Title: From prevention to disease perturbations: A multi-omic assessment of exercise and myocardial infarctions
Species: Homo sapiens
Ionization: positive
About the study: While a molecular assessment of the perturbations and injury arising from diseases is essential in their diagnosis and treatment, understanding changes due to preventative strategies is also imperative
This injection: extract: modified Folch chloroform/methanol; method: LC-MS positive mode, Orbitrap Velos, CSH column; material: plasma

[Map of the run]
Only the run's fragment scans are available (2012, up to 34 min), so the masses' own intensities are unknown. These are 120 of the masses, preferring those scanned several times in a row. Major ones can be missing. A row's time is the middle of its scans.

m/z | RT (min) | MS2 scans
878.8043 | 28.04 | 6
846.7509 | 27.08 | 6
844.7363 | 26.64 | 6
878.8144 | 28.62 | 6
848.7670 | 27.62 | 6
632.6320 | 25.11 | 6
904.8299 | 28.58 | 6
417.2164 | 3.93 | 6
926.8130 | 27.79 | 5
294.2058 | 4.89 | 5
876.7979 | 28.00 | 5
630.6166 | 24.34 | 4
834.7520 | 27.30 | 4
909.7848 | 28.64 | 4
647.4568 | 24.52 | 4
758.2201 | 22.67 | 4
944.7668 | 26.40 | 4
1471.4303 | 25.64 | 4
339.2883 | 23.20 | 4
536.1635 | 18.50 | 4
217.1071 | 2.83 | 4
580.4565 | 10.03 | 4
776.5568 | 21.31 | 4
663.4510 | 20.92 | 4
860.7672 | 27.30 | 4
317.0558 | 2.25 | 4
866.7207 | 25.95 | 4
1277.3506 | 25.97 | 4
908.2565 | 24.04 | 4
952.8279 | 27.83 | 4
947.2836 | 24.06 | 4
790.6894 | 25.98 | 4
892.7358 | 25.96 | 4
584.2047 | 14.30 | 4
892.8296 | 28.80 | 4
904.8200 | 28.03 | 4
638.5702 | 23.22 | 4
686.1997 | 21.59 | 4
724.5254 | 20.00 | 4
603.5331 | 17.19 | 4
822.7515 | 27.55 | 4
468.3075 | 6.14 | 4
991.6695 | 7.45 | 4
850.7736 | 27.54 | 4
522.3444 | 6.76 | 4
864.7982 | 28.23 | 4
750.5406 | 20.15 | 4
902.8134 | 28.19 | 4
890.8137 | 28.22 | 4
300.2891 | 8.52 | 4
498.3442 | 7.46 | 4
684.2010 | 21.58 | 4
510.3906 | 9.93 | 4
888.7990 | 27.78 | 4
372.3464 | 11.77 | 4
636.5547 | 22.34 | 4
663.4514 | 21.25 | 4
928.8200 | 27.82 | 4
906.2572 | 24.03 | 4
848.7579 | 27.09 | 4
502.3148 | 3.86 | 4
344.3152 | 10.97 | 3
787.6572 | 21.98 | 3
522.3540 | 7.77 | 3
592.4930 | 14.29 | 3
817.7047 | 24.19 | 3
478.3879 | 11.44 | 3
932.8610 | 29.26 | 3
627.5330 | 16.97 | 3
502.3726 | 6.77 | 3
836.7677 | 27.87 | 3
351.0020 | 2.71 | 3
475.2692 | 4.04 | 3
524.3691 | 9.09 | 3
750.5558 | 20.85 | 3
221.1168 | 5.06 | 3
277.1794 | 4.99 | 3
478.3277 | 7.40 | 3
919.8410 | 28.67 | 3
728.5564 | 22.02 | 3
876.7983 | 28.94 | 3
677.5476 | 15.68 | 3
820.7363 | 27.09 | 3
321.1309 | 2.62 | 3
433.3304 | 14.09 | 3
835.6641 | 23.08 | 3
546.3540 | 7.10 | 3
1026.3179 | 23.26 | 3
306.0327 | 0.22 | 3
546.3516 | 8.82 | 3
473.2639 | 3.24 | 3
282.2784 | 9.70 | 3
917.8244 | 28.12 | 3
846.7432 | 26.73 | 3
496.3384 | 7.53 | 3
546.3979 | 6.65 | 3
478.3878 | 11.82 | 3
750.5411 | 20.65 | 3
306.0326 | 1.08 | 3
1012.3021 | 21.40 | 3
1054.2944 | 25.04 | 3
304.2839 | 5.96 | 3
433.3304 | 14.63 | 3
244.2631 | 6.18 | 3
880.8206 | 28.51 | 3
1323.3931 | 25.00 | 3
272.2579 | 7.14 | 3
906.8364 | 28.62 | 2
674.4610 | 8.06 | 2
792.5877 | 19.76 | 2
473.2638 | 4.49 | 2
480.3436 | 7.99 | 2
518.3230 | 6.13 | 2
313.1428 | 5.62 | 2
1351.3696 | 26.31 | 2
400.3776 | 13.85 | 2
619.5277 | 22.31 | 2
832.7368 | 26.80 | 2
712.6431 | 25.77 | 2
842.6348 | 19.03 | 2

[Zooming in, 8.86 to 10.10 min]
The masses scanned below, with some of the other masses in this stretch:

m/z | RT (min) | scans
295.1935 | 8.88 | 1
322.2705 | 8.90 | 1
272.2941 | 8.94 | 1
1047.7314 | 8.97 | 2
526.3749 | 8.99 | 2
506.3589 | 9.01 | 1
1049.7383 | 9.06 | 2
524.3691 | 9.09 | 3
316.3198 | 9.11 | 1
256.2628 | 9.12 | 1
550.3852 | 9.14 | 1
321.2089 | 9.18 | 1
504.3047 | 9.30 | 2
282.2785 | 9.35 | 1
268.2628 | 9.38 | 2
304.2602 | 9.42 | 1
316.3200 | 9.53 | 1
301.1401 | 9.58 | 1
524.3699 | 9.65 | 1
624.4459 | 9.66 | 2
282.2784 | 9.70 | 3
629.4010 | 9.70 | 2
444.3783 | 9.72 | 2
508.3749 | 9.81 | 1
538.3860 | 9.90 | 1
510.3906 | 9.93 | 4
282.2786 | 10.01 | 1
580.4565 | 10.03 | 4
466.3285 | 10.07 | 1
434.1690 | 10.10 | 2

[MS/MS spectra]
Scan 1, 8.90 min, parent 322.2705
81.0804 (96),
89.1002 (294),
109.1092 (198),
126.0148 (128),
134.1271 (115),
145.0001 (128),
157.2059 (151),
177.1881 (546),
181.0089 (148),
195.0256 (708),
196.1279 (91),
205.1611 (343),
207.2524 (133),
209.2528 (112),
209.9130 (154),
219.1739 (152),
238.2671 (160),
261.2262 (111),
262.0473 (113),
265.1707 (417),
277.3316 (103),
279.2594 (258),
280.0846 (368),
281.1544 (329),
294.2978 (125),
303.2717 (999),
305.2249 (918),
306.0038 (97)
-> The ion is C18H37NNaO2+. Another ion of the same compound would help confirm this. Some main peaks are unassigned, so the spectrum may be mixed.

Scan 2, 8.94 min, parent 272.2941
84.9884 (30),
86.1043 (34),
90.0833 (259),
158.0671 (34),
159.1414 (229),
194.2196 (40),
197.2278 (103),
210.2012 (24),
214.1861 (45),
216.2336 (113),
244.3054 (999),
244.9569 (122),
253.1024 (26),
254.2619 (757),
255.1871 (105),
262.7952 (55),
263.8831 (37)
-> The ion is C17H38NO+. Possibly formed in the source. Some main peaks are unassigned, so the spectrum may be mixed.

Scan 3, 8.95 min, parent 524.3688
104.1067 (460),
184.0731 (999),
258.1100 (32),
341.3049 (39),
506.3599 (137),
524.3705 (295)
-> Level 3: LPC 18:0 | C26H54NO7P | [M+H]+. The spectrum gives chain length, not branching or attachment site.
Peak formulas, by exact mass: 104.1067 C5H14NO+; 184.0731 C5H15NO4P+; 506.3599 C26H53NO6P+; 524.3705 precursor

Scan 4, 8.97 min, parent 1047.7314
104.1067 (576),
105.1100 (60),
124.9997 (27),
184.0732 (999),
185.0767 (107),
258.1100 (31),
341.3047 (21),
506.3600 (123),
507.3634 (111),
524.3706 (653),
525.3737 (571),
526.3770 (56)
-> The ion is C52H109N2O14P2+. Class: Glycerophospholipids.
Peak formulas, by exact mass: 104.1067 C5H14NO+; 184.0732 C5H15NO4P+; 506.3600 C26H53NO6P+

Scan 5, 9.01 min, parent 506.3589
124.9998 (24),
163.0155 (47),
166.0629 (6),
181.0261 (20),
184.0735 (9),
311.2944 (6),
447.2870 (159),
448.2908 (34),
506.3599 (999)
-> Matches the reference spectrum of LPC O-18:2: C26H52NO6P, ion [M+H]+.
Peak formulas, by exact mass: 124.9998 C2H6O4P+; 163.0155 C5H8O4P+; 181.0261 C5H10O5P+; 184.0735 C5H15NO4P+; 447.2870 C23H44O6P+; 506.3599 precursor

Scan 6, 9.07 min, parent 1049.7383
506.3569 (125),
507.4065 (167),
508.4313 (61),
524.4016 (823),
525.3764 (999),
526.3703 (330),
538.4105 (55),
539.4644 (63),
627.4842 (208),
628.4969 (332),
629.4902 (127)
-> Best ion formula, uncertain: C52H109N2O14P2+. The selected precursor is its M+2 isotope peak.

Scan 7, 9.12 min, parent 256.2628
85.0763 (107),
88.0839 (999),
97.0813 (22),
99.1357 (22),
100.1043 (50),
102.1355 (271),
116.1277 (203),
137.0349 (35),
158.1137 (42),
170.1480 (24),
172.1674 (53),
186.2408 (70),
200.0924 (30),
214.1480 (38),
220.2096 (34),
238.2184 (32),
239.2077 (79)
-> Best ion formula, uncertain: C16H34NO+. This scan alone may not settle the call. Some main peaks are unassigned, so the spectrum may be mixed.

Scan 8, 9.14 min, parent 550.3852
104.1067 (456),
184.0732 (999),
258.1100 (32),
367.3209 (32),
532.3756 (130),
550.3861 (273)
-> Level 3: LPC 20:1 | C28H56NO7P | [M+H]+.
Peak formulas, by exact mass: 104.1067 C5H14NO+; 184.0732 C5H15NO4P+; 532.3756 C28H55NO6P+; 550.3861 precursor

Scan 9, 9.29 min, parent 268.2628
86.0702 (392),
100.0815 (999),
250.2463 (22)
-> Best ion formula, uncertain: C17H34NO+. This scan alone may not settle the call. Some main peaks are unassigned, so the spectrum may be mixed.

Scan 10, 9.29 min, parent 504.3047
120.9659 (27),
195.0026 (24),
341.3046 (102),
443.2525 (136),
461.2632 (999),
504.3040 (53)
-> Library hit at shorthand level: LPE 18:0 | C23H48NO7P | [M+Na]+.
Peak formulas, by exact mass: 195.0026 C3H9NaO6P+; 341.3046 C21H41O3+; 443.2525 C21H41NaO6P+; 461.2632 C21H43NaO7P+; 504.3040 precursor

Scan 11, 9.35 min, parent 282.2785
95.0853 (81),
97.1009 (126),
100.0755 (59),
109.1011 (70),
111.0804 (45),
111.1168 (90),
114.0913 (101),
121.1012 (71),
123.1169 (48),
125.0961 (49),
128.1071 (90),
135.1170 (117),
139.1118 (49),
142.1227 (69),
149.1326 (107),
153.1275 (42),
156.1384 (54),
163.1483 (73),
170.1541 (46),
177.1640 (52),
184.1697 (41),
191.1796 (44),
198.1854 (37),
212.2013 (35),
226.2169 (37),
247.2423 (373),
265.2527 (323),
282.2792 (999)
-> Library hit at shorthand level: FA 18:1 amide | C18H35NO | [M+H]+. Double-bond position and branching are not determined.
Peak formulas, by exact mass: 95.0853 C7H11+; 97.1009 C7H13+; 100.0755 C5H10NO+; 109.1011 C8H13+; 111.0804 C7H11O+; 111.1168 C8H15+; 114.0913 C6H12NO+; 121.1012 C9H13+; 123.1169 C9H15+; 125.0961 C8H13O+; 128.1071 C7H14NO+; 135.1170 C10H15+; 139.1118 C9H15O+; 142.1227 C8H16NO+; 149.1326 C11H17+; 153.1275 C10H17O+; 156.1384 C9H18NO+; 170.1541 C10H20NO+; 184.1697 C11H22NO+; 198.1854 C12H24NO+; 212.2013 C13H26NO+; 226.2169 C14H28NO+; 247.2423 C18H31+; 265.2527 C18H33O+; 282.2792 precursor

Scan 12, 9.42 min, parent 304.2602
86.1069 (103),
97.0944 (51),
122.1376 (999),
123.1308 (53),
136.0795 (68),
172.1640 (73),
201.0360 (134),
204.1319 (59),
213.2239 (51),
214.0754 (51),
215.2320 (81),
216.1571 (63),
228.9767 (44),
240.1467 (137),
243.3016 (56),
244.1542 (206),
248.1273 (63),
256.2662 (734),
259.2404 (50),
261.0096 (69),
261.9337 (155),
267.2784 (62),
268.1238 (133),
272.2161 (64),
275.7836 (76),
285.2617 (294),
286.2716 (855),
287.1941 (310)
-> Appears at about the same time as scan 11, and the two masses fit one molecule, C18H35NO, as [M+H]+ there and [M+Na]+ here. That would make the ion C18H35NNaO+.

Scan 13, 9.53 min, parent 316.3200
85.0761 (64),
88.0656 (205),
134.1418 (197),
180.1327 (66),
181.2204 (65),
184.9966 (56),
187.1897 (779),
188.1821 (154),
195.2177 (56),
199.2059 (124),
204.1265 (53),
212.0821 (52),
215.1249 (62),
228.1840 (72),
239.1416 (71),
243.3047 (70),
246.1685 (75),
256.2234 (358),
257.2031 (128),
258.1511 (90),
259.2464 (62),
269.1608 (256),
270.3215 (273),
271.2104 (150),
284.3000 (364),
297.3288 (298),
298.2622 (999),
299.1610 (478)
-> Best ion formula, uncertain: C19H42NO2+.

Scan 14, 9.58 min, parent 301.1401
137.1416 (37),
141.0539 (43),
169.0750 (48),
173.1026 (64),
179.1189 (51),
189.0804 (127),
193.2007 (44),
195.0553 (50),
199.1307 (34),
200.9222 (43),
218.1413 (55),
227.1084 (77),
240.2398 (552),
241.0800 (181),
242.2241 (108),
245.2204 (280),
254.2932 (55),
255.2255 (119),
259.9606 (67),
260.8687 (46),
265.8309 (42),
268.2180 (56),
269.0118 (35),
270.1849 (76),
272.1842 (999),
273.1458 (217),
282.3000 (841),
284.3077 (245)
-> The ion is C16H22NaO4+. Another ion of the same compound would help confirm this.

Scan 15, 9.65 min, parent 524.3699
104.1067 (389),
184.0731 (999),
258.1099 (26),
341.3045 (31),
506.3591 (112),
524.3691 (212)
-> Level 3: LPC 18:0 | C26H54NO7P | [M+H]+.
Peak formulas, by exact mass: 104.1067 C5H14NO+; 184.0731 C5H15NO4P+; 506.3591 C26H53NO6P+; 524.3691 precursor

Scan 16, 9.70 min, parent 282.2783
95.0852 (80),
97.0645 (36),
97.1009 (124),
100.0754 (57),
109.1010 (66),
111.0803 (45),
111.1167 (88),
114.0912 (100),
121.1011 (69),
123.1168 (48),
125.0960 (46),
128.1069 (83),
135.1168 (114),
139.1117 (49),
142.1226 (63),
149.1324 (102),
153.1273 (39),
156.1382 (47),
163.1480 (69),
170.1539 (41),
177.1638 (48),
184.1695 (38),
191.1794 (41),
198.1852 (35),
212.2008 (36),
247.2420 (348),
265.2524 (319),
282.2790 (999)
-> [M+H]+ of FA 18:1 amide, C18H35NO; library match, given at the level the spectrum supports.
Peak formulas, by exact mass: 95.0852 C7H11+; 97.0645 C6H9O+; 97.1009 C7H13+; 100.0754 C5H10NO+; 109.1010 C8H13+; 111.0803 C7H11O+; 111.1167 C8H15+; 114.0912 C6H12NO+; 121.1011 C9H13+; 123.1168 C9H15+; 125.0960 C8H13O+; 128.1069 C7H14NO+; 135.1168 C10H15+; 139.1117 C9H15O+; 142.1226 C8H16NO+; 149.1324 C11H17+; 153.1273 C10H17O+; 156.1382 C9H18NO+; 170.1539 C10H20NO+; 184.1695 C11H22NO+; 198.1852 C12H24NO+; 212.2008 C13H26NO+; 247.2420 C18H31+; 265.2524 C18H33O+; 282.2790 precursor

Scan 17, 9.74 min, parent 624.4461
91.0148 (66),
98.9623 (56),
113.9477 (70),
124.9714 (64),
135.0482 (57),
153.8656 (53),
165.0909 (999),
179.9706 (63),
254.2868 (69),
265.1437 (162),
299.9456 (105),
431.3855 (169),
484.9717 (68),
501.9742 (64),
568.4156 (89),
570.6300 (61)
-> Best ion formula, uncertain: C35H62NO8+.
Peak formulas, by exact mass: 165.0909 C10H13O2+; 265.1437 C15H21O4+

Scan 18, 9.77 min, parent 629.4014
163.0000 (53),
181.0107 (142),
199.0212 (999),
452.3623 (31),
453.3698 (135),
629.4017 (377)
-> C35H58NaO8+; most likely C35H58O8 as [M+Na]+. No structure assigned.
Peak formulas, by exact mass: 163.0000 C6H4NaO4+; 181.0107 C6H6NaO5+; 199.0212 C6H8NaO6+; 453.3698 C29H50NaO2+; 629.4017 precursor
Possible structures for C35H58O8 [M+Na]+ (probability): Cc1c(C)c2c(c(C)c1OC1OC(C(=O)O)C(O)C(O)C1O)CCC(C)(CCCC(C)CCCC(C)CCCC(C)C)O2 (in silico): 14%; none of these: 86%

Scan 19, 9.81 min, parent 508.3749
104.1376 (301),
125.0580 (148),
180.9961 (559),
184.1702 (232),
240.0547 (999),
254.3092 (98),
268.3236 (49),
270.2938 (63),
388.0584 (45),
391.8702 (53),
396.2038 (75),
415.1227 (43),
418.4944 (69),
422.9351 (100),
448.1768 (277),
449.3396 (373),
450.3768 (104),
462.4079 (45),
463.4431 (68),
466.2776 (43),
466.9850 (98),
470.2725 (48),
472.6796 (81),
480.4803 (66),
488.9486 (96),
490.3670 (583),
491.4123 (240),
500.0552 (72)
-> Best ion formula, uncertain: C26H55NO6P+.

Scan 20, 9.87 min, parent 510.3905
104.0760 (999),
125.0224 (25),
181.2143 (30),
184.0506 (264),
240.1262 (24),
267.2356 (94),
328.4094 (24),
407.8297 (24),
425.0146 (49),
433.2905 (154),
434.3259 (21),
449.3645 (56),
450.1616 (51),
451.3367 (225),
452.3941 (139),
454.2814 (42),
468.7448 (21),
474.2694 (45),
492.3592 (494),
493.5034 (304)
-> Best ion formula, uncertain: C26H57NO6P+. This scan alone may not settle the call.

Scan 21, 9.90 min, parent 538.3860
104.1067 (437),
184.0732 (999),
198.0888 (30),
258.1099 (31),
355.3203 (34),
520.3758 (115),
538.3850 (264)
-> [M+H]+ of LPC 19:0, C27H56NO7P (rule-based lipid annotation).
Peak formulas, by exact mass: 104.1067 C5H14NO+; 184.0732 C5H15NO4P+; 520.3758 C27H55NO6P+; 538.3850 precursor

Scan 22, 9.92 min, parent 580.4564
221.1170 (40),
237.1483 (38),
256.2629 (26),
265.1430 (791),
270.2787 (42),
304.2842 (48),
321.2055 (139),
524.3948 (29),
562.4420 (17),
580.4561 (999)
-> Best ion formula, uncertain: C34H62NO6+. This scan alone may not settle the call.
Peak formulas, by exact mass: 221.1170 C13H17O3+; 237.1483 C14H21O3+; 265.1430 C15H21O4+; 270.2787 C17H36NO+; 304.2842 C17H38NO3+; 321.2055 C19H29O4+; 580.4561 precursor

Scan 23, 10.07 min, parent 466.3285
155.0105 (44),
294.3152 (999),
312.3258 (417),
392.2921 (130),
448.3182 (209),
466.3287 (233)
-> C23H49NO6P+; most likely C23H48NO6P as [M+H]+. No structure assigned.
Peak formulas, by exact mass: 155.0105 C3H8O5P+; 294.3152 C20H40N+; 312.3258 C20H42NO+; 392.2921 C20H43NO4P+; 448.3182 C23H47NO5P+; 466.3287 precursor

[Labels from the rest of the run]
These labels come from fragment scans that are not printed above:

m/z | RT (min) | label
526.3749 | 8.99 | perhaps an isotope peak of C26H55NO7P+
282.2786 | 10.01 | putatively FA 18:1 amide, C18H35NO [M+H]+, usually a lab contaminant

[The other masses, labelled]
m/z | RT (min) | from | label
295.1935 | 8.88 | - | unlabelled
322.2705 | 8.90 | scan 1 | probably C18H37NNaO2+ (the spectrum may be mixed)
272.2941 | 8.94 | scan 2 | probably C17H38NO+ (the spectrum may be mixed)
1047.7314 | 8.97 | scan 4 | C52H109N2O14P2+
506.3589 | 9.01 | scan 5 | putatively LPC O-18:2, C26H52NO6P [M+H]+
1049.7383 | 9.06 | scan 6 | perhaps an isotope peak of C52H109N2O14P2+
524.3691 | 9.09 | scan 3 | LPC 18:0, C26H54NO7P [M+H]+
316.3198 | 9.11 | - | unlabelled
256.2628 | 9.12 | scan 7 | tentatively C16H34NO+ (the spectrum may be mixed)
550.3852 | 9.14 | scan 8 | LPC 20:1, C28H56NO7P [M+H]+
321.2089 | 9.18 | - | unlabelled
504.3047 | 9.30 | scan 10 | putatively LPE 18:0, C23H48NO7P [M+Na]+
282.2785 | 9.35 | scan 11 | putatively FA 18:1 amide, C18H35NO [M+H]+, usually a lab contaminant
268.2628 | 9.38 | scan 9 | tentatively C17H34NO+ (the spectrum may be mixed)
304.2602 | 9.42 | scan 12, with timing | probably [M+Na]+ of the molecule that gives 282.2785 (putatively FA 18:1 amide), usually a lab contaminant
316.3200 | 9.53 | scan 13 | tentatively C19H42NO2+
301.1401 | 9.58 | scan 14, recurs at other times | probably C16H22NaO4+ (perhaps background, or a peak's tail)
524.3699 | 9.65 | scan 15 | LPC 18:0, C26H54NO7P [M+H]+
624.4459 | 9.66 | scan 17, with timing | probably [M+NH4]+ of the molecule that gives 629.4010 (C35H58O8)
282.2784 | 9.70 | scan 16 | putatively FA 18:1 amide, C18H35NO [M+H]+, usually a lab contaminant
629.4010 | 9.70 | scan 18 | probably C35H58O8 [M+Na]+
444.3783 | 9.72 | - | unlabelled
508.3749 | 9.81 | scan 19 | tentatively C26H55NO6P+
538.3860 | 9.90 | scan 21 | LPC 19:0, C27H56NO7P [M+H]+
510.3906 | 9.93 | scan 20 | tentatively C26H57NO6P+
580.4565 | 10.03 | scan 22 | tentatively C34H62NO6+
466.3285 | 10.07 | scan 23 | probably C23H48NO6P [M+H]+
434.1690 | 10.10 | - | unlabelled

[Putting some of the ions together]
- At 9.35 min, 2 masses probably come from one molecule, putatively FA 18:1 amide (C18H35NO), usually a lab contaminant: 282.2785 [M+H]+ and 304.2602 [M+Na]+.
- At 9.70 min, 2 masses probably come from one molecule, C35H58O8: 629.4010 [M+Na]+ and 624.4459 [M+NH4]+.